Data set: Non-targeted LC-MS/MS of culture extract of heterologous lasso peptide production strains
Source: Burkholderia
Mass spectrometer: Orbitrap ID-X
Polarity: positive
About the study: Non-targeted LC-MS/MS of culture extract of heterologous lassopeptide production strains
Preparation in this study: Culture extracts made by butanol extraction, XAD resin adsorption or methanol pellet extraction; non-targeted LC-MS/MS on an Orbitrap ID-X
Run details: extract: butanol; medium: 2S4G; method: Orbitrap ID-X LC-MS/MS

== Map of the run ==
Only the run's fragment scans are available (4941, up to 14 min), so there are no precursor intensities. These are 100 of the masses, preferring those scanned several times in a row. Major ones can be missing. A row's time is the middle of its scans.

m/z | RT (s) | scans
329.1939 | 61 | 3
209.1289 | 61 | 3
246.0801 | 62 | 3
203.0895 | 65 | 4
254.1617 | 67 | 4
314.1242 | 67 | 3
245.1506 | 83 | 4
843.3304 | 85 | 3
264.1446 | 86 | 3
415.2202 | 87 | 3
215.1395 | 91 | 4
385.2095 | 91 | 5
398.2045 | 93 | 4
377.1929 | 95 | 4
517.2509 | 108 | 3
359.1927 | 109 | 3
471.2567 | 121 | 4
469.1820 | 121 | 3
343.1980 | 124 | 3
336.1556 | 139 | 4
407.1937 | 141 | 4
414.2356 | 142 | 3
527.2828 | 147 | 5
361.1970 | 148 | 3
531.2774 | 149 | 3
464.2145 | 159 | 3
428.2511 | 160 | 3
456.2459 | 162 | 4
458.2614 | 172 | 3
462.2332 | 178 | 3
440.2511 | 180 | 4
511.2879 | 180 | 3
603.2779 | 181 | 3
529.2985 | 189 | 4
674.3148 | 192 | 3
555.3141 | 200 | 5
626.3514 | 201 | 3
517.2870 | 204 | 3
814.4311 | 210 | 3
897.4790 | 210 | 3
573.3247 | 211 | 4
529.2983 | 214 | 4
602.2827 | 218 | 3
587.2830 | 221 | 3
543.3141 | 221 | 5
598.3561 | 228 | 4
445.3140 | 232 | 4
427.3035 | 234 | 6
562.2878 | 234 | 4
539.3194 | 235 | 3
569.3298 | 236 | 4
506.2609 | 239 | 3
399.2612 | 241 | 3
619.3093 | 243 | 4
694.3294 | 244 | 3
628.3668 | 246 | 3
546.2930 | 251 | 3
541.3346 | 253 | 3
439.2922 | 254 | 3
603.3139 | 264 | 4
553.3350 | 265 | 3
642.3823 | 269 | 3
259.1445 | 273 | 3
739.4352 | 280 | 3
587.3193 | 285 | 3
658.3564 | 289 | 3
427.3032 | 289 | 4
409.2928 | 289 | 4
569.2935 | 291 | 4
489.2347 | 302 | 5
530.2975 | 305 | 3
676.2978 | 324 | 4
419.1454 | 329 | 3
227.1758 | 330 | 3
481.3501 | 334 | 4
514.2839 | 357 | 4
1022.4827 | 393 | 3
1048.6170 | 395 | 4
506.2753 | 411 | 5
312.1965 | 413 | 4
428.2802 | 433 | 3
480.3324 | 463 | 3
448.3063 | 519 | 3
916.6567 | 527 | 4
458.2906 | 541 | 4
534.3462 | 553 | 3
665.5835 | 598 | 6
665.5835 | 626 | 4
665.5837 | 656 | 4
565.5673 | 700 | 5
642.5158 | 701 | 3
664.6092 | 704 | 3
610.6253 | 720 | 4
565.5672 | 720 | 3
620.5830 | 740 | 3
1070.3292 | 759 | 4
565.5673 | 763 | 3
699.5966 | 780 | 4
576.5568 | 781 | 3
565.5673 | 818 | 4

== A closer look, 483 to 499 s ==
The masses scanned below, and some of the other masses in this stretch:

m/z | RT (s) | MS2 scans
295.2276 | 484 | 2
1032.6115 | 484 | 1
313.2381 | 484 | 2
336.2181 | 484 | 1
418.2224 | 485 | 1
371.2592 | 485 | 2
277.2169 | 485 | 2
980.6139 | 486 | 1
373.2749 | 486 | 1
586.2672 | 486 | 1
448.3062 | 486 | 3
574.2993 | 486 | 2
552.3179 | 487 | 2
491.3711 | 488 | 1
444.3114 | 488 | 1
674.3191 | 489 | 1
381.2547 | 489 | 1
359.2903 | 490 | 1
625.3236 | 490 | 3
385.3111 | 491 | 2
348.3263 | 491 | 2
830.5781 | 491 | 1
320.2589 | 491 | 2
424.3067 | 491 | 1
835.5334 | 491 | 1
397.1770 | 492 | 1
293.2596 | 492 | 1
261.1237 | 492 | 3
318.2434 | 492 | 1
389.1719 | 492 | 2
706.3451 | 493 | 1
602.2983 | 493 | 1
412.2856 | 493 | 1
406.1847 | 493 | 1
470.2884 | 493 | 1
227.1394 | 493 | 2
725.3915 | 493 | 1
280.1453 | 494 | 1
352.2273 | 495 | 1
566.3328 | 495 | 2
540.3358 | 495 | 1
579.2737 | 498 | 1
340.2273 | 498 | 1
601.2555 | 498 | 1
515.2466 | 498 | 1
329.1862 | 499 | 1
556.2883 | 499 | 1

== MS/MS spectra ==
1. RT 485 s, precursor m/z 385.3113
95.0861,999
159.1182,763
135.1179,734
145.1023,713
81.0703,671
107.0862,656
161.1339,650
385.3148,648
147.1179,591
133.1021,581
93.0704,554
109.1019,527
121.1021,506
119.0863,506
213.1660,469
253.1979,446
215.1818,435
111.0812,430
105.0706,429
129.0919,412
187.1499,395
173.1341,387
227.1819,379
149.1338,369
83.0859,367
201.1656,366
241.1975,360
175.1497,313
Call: By mass alone: 95.0861 C7H11+, 93.0704 C7H9+, 83.0859 C6H11+, 81.0703 C6H9+.

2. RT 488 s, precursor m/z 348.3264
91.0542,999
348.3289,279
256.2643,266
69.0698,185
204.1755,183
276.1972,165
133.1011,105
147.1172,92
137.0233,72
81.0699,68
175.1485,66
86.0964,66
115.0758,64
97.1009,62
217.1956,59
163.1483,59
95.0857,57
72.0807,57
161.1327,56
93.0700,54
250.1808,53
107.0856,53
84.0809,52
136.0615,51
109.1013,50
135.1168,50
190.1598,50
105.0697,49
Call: Likely formula C23H42NO ([M]+, ion C23H42NO+). Estimated probability 0.82. Class: Benzene and substituted derivatives.
Peaks:
- 69.0698 = C5H9+
- 72.0807 = C4H10N+
- 81.0699 = C6H9+
- 84.0809 = C5H10N+
- 86.0964 = C5H12N+
- 91.0542 = C7H7+
- 93.0700 = C7H9+
- 95.0857 = C7H11+
- 97.1009 = C7H13+
- 105.0697 = C8H9+
- 107.0856 = C8H11+
- 109.1013 = C8H13+
- 133.1011 = C10H13+
- 135.1168 = C10H15+
- 147.1172 = C11H15+
- 161.1327 = C12H17+
- 163.1483 = C12H19+
- 175.1485 = C13H19+
- 190.1598 = C13H20N+
- 204.1755 = C14H22N+
- 217.1956 = C16H25+
- 256.2643 = C16H34NO+ loss of C7H8
- 348.3289 = precursor

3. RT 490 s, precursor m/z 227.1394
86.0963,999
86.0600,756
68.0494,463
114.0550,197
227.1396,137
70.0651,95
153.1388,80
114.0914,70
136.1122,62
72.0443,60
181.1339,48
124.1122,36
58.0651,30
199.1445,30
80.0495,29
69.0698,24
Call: C11H18N2O3, seen as [M+H]+. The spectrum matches cyclo(L-Leu-L-4-Hyp), CC(C)CC1NC(=O)C2CC(O)CN2C1=O (MSI level 2). Isomers are not excluded. Compound class: Organic acids and derivatives > Carboxylic acids and derivatives.
Peaks:
- 58.0651 = C3H8N+
- 68.0494 = C4H6N+
- 69.0698 = C5H9+
- 70.0651 = C4H8N+
- 72.0443 = C3H6NO+
- 80.0495 = C5H6N+
- 86.0600 = C4H8NO+
- 86.0963 = C5H12N+
- 114.0550 = C5H8NO2+
- 114.0914 = C6H12NO+
- 124.1122 = C8H14N+
- 136.1122 = C9H14N+ loss of C2H5NO3
- 153.1388 = C9H17N2+ loss of C2H2O3
- 181.1339 = C10H17N2O+ loss of CH2O2
- 199.1445 = C10H19N2O2+ loss of CO
- 227.1396 = precursor

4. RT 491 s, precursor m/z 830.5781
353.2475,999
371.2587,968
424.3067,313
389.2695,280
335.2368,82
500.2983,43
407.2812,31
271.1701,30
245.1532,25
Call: Likely 3-Dehydrocholic acid, CC(CCC(=O)O)C1CCC2C3C(O)CC4CC(=O)CCC4(C)C3CC(O)C12C or a close isomer (C24H38O5, [2M+NH4]+). Estimated probability 0.77. Class: Steroids and steroid derivatives. Another ion of the same compound would help confirm this.
Peaks:
- 335.2368 = C24H31O+
- 353.2475 = C24H33O2+
- 371.2587 = C24H35O3+
- 389.2695 = C24H37O4+
- 424.3067 = C24H42NO5+

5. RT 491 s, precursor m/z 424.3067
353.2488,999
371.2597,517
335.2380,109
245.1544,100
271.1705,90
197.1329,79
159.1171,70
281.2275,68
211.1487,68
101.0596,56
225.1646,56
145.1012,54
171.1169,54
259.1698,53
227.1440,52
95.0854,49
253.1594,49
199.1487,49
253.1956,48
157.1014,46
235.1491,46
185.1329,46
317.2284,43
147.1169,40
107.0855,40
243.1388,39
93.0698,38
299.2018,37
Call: Appears at about the same time as scan 4, and the two masses fit one molecule, C24H38O5, as [2M+NH4]+ there and [M+NH4]+ here. C24H38O5, [M+NH4]+: 3-Dehydrocholic acid or an isomer (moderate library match). CC(CCC(=O)O)C1CCC2C3C(O)CC4CC(=O)CCC4(C)C3CC(O)C12C. Compound class: Lipids and lipid-like molecules / Steroids and steroid derivatives.
Peaks:
- 93.0698 = C7H9+
- 95.0854 = C7H11+
- 101.0596 = C5H9O2+
- 107.0855 = C8H11+
- 145.1012 = C11H13+
- 147.1169 = C11H15+
- 157.1014 = C12H13+
- 159.1171 = C12H15+
- 171.1169 = C13H15+
- 185.1329 = C14H17+
- 197.1329 = C15H17+
- 199.1487 = C15H19+
- 211.1487 = C16H19+
- 225.1646 = C17H21+
- 227.1440 = C16H19O+
- 335.2380 = C24H31O+
- 353.2488 = C24H33O2+
- 371.2597 = C24H35O3+ loss of 2 H2O + NH3

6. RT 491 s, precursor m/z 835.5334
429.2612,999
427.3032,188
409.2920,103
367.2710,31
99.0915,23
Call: Appears at about the same time as scan 4, and together they fit one molecule, C24H38O5, as [2M+NH4]+ there and [2M+Na]+ here. Likely 3-Dehydrocholic acid, CC(CCC(=O)O)C1CCC2C3C(O)CC4CC(=O)CCC4(C)C3CC(O)C12C or a close isomer (C24H38O5, [2M+Na]+). Estimated probability 0.77. Class: Steroids and steroid derivatives. Another ion of the same compound would help confirm this.
Peaks:
- 409.2920 = C22H42NaO5+
- 427.3032 = C22H44NaO6+
- 429.2612 = C24H38NaO5+

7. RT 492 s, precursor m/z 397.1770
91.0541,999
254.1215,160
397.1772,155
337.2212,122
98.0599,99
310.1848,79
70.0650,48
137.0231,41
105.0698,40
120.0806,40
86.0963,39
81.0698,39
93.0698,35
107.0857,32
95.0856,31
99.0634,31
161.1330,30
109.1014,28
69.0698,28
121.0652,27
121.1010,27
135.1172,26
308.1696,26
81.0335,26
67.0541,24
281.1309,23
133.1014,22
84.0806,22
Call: Ranked ion formulas (unconfirmed): C22H25N2O5+ 0.09. By mass alone: 98.0599 C5H8NO+, 91.0541 C7H7+. Often a marker: 91.0541 (benzyl or tropylium); isomers are possible.

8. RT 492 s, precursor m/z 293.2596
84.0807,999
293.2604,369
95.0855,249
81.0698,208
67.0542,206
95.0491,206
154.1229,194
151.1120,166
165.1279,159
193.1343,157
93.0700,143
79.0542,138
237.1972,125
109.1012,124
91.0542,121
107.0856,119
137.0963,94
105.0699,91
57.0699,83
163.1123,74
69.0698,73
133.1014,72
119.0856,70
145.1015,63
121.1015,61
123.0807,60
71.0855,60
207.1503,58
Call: Ranked ion formulas (unconfirmed): C18H33N2O+ 0.57. The first would be C18H32N2O as [M+H]+. Under C18H33N2O+: assigned product ions: 237.1972 C14H25N2O+, 207.1503 C12H19N2O+, 193.1343 C11H17N2O+, 165.1279 C11H17O+, 163.1123 C11H15O+, 154.1229 C9H16NO+, 151.1120 C10H15O+, 145.1015 C11H13+, 137.0963 C9H13O+, 133.1014 C10H13+, 123.0807 C8H11O+, 121.1015 C9H13+, 119.0856 C9H11+, 109.1012 C8H13+, 107.0856 C8H11+, 105.0699 C8H9+, 95.0855 C7H11+, 95.0491 C6H7O+, 93.0700 C7H9+, 91.0542 C7H7+, 84.0807 C5H10N+, 81.0698 C6H9+, 79.0542 C6H7+, 71.0855 C5H11+, 69.0698 C5H9+, 67.0542 C5H7+, 57.0699 C4H9+. Mass differences fit C4H8 to 237.1972.

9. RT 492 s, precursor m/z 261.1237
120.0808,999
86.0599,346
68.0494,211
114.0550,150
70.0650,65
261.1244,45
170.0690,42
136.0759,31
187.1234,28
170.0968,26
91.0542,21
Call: Likely formula C14H16N2O3 ([M+H]+, ion C14H17N2O3+). Estimated probability 0.92. Class: Carboxylic acids and derivatives.
Peaks:
- 68.0494 = C4H6N+
- 70.0650 = C4H8N+
- 86.0599 = C4H8NO+
- 114.0550 = C5H8NO2+
- 120.0808 = C8H10N+
- 261.1244 = precursor

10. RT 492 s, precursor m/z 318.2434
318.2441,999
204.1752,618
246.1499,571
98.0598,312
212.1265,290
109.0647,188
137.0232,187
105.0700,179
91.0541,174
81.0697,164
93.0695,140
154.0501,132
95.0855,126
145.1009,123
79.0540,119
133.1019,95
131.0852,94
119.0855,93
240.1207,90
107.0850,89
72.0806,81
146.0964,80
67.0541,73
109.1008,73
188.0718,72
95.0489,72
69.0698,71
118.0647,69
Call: Likely formula C20H31NO2 ([M+H]+, ion C20H32NO2+). Estimated probability 0.85.
Peaks:
- 67.0541 = C5H7+
- 69.0698 = C5H9+
- 72.0806 = C4H10N+
- 79.0540 = C6H7+
- 81.0697 = C6H9+
- 91.0541 = C7H7+
- 93.0695 = C7H9+
- 95.0489 = C6H7O+
- 95.0855 = C7H11+
- 98.0598 = C5H8NO+
- 105.0700 = C8H9+
- 107.0850 = C8H11+
- 109.0647 = C7H9O+
- 109.1008 = C8H13+
- 118.0647 = C8H8N+
- 119.0855 = C9H11+
- 131.0852 = C10H11+
- 133.1019 = C10H13+
- 145.1009 = C11H13+
- 146.0964 = C10H12N+
- 204.1752 = C14H22N+
- 246.1499 = C15H20NO2+ loss of C5H12
- 318.2441 = precursor
Ranked candidates for C20H28O2 [M+NH4]+:
- Etynodiol, C#CC1(O)CCC2C3CCC4=CC(O)CCC4C3CCC21C (0.16)
- something else (0.84)

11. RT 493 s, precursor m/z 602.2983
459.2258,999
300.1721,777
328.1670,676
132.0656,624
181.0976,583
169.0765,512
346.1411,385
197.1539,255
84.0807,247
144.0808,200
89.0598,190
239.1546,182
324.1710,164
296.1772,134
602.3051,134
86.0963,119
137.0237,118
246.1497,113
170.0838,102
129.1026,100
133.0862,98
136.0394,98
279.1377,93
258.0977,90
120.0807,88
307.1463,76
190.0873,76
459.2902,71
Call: By mass alone: 144.0808 C10H10N+, 133.0862 C6H13O3+, 132.0656 C5H10NO3+, 129.1026 C6H13N2O+, 120.0807 C8H10N+, 89.0598 C4H9O2+, 86.0963 C5H12N+, 84.0807 C5H10N+. Often a marker: 89.0598 (polyethylene glycol unit), 84.0807 (lysine or pipecolate immonium); isomers are possible.

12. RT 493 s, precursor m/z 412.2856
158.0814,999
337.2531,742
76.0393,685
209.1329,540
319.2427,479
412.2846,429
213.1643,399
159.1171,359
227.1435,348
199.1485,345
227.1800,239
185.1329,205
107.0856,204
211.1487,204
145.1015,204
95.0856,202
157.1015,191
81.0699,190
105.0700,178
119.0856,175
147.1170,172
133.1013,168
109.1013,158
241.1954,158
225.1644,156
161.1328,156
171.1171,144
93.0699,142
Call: The ion is C26H38NO3+. Estimated probability 0.99. Class: Steroids and steroid derivatives. May be an in-source fragment.
Peaks:
- 76.0393 = C2H6NO2+
- 81.0699 = C6H9+
- 93.0699 = C7H9+
- 95.0856 = C7H11+
- 105.0700 = C8H9+
- 107.0856 = C8H11+
- 109.1013 = C8H13+
- 119.0856 = C9H11+
- 133.1013 = C10H13+
- 145.1015 = C11H13+
- 147.1170 = C11H15+
- 157.1015 = C12H13+
- 158.0814 = C7H12NO3+
- 159.1171 = C12H15+
- 161.1328 = C12H17+
- 171.1171 = C13H15+
- 185.1329 = C14H17+
- 199.1485 = C15H19+
- 209.1329 = C16H17+
- 211.1487 = C16H19+
- 213.1643 = C16H21+
- 225.1644 = C17H21+
- 227.1435 = C16H19O+
- 227.1800 = C17H23+
- 241.1954 = C18H25+
- 319.2427 = C24H31+ loss of C2H7NO3
- 337.2531 = C24H33O+ loss of C2H5NO2
- 412.2846 = precursor

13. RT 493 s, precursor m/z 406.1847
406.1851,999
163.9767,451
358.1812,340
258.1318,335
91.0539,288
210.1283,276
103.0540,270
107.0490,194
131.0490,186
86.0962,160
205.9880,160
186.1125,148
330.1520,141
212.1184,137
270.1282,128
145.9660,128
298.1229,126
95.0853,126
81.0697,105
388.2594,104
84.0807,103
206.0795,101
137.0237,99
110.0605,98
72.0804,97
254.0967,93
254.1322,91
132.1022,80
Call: Mass differences fit CH4S to 358.1812. By mass alone: 132.1022 C6H14NO2+, 110.0605 C6H8NO+, 107.0490 C7H7O+, 103.0540 C8H7+, 95.0853 C7H11+, 91.0539 C7H7+, 86.0962 C5H12N+, 84.0807 C5H10N+, 81.0697 C6H9+, 72.0804 C4H10N+. Often a marker: 91.0539 (benzyl or tropylium), 86.0962 (leucine or isoleucine immonium), 84.0807 (lysine or pipecolate immonium); isomers are possible.

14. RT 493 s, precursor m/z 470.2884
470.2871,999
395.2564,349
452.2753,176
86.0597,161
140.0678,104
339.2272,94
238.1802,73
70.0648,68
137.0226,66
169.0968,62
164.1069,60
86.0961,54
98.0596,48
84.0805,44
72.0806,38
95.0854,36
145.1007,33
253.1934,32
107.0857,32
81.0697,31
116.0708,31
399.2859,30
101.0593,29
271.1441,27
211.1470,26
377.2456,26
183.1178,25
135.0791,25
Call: Likely formula C26H41NO5 ([M+Na]+, ion C26H41NNaO5+). Estimated probability 0.90. Class: Steroids and steroid derivatives. This scan alone may not settle the call.
Peaks:
- 70.0648 = C4H8N+
- 72.0806 = C4H10N+
- 81.0697 = C6H9+
- 84.0805 = C5H10N+
- 86.0597 = C4H8NO+
- 86.0961 = C5H12N+
- 95.0854 = C7H11+
- 98.0596 = C5H8NO+
- 101.0593 = C5H9O2+
- 107.0857 = C8H11+
- 116.0708 = C5H10NO2+
- 135.0791 = C7H12NaO+
- 137.0226 = C7H5O3+
- 140.0678 = C5H11NNaO2+
- 145.1007 = C11H13+
- 164.1069 = C10H14NO+
- 183.1178 = C14H15+
- 238.1802 = C14H24NO2+
- 377.2456 = C24H34NaO2+ loss of C2H7NO3
- 395.2564 = C24H36NaO3+ loss of C2H5NO2
- 399.2859 = C24H40NaO3+ loss of C2HNO2
- 470.2871 = precursor

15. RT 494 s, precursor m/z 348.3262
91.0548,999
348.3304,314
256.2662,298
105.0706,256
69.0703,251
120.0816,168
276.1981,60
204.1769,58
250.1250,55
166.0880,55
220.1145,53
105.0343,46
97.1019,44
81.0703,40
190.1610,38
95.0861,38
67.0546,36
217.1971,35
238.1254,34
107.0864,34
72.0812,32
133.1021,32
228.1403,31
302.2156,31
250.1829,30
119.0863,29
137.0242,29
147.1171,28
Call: The ion is C23H42NO+. Estimated probability 0.99.
Peaks:
- 69.0703 = C5H9+
- 91.0548 = C7H7+
- 97.1019 = C7H13+
- 105.0343 = C7H5O+
- 105.0706 = C8H9+
- 120.0816 = C8H10N+
- 348.3304 = precursor

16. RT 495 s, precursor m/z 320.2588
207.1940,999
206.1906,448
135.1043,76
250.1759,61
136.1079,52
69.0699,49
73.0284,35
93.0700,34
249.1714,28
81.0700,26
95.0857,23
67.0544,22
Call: The ion is C20H34NO2+. Some main peaks are unassigned, so the spectrum may be mixed.

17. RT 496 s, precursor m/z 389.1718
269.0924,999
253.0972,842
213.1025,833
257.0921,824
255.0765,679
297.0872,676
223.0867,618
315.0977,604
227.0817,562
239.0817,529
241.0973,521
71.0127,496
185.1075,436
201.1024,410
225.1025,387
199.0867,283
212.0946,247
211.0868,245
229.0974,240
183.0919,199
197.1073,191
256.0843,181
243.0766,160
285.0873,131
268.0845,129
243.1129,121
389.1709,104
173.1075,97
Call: Likely metal adduct ion. Estimated probability 0.61.

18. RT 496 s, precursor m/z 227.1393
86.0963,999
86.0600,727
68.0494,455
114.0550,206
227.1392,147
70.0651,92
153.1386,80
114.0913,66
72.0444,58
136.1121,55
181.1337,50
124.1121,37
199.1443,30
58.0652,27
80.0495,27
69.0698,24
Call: Putatively cyclo(L-Leu-L-4-Hyp) (C11H18N2O3, [M+H]+): CC(C)CC1NC(=O)C2CC(O)CN2C1=O No standard was run, so an isomer is possible. (Organic acids and derivatives > Carboxylic acids and derivatives).
Peaks:
- 58.0652 = C3H8N+
- 68.0494 = C4H6N+
- 69.0698 = C5H9+
- 70.0651 = C4H8N+
- 72.0444 = C3H6NO+
- 80.0495 = C5H6N+
- 86.0600 = C4H8NO+
- 86.0963 = C5H12N+
- 114.0550 = C5H8NO2+
- 114.0913 = C6H12NO+
- 124.1121 = C8H14N+
- 136.1121 = C9H14N+ loss of C2H5NO3
- 153.1386 = C9H17N2+ loss of C2H2O3
- 181.1337 = C10H17N2O+ loss of CH2O2
- 199.1443 = C10H19N2O2+ loss of CO
- 227.1392 = precursor

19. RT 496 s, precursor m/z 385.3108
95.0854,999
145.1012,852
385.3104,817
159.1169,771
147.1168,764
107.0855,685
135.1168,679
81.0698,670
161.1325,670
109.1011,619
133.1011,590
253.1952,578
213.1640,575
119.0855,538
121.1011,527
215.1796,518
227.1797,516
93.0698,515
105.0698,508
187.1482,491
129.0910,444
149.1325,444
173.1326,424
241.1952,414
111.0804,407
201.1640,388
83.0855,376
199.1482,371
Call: The ion is C26H41O2+. Estimated probability 1.00. Class: Steroids and steroid derivatives.
Peaks:
- 81.0698 = C6H9+
- 83.0855 = C6H11+
- 93.0698 = C7H9+
- 95.0854 = C7H11+
- 105.0698 = C8H9+
- 107.0855 = C8H11+
- 109.1011 = C8H13+
- 111.0804 = C7H11O+
- 119.0855 = C9H11+
- 121.1011 = C9H13+
- 129.0910 = C7H13O2+
- 133.1011 = C10H13+
- 135.1168 = C10H15+
- 145.1012 = C11H13+
- 147.1168 = C11H15+
- 149.1325 = C11H17+
- 159.1169 = C12H15+
- 161.1325 = C12H17+
- 173.1326 = C13H17+
- 187.1482 = C14H19+
- 199.1482 = C15H19+
- 201.1640 = C15H21+
- 213.1640 = C16H21+
- 215.1796 = C16H23+
- 227.1797 = C17H23+
- 241.1952 = C18H25+
- 253.1952 = C19H25+
- 385.3104 = precursor

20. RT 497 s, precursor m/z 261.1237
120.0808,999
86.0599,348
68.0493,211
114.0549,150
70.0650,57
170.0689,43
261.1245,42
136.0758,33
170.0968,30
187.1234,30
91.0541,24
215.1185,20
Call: Likely formula C14H16N2O3 ([M+H]+, ion C14H17N2O3+). Estimated probability 0.92. Class: Carboxylic acids and derivatives.
Peaks:
- 68.0493 = C4H6N+
- 70.0650 = C4H8N+
- 86.0599 = C4H8NO+
- 114.0549 = C5H8NO2+
- 120.0808 = C8H10N+
- 261.1245 = precursor

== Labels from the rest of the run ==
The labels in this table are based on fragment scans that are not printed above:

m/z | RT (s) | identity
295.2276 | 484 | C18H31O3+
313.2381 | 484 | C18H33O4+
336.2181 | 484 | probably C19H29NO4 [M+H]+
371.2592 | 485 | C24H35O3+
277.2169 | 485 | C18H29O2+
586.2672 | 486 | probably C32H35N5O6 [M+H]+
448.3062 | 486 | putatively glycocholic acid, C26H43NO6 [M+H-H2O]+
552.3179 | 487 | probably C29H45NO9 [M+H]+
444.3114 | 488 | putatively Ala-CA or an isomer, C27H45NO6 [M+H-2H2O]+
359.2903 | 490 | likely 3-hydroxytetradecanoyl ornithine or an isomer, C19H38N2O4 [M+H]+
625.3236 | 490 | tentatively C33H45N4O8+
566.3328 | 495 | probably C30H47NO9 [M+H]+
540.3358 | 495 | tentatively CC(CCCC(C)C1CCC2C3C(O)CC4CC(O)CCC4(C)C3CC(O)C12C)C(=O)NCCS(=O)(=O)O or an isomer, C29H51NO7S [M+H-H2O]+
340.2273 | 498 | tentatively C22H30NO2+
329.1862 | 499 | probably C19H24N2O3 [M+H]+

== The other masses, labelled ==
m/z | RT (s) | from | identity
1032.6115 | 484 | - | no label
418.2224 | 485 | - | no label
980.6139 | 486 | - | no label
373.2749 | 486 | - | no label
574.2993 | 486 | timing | probably [M+Na]+ of the molecule that gives 552.3179 (C29H45NO9)
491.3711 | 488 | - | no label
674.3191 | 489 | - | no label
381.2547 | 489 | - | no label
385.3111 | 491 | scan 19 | C26H41O2+
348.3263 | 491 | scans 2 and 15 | probably C23H42NO [M]+
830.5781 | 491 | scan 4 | likely 3-Dehydrocholic acid or an isomer, C24H38O5 [2M+NH4]+
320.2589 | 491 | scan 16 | probably C20H34NO2+ (the spectrum may be mixed)
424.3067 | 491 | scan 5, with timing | probably [M+NH4]+ of the molecule that gives 830.5781 (likely 3-Dehydrocholic acid or an isomer)
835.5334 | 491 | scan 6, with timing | probably [2M+Na]+ of the molecule that gives 830.5781 (likely 3-Dehydrocholic acid or an isomer)
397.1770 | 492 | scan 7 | no label
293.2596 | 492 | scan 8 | no label
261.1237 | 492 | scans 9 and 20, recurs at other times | probably C14H16N2O3 [M+H]+ (perhaps background, or a peak's tail)
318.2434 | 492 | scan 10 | probably C20H31NO2 [M+H]+
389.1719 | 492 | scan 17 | probably a metal adduct ion
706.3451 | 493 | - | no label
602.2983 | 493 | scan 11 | no label
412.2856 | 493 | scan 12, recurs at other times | C26H38NO3+ (perhaps background, or a peak's tail)
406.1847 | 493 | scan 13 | no label
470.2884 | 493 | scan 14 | probably C26H41NO5 [M+Na]+
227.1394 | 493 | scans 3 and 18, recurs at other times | putatively cyclo(L-Leu-L-4-Hyp) or an isomer, C11H18N2O3 [M+H]+ (perhaps background, or a peak's tail)
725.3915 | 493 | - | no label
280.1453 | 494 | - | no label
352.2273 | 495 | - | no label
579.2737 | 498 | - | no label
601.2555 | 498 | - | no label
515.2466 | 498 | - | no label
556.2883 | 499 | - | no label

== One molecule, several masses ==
- At 487 s, 2 masses probably come from one molecule, C29H45NO9: 552.3179 [M+H]+ and 574.2993 [M+Na]+.
- At 491 s, 3 masses probably come from one molecule, likely 3-Dehydrocholic acid or an isomer (C24H38O5): 830.5781 [2M+NH4]+, 424.3067 [M+NH4]+ and 835.5334 [2M+Na]+.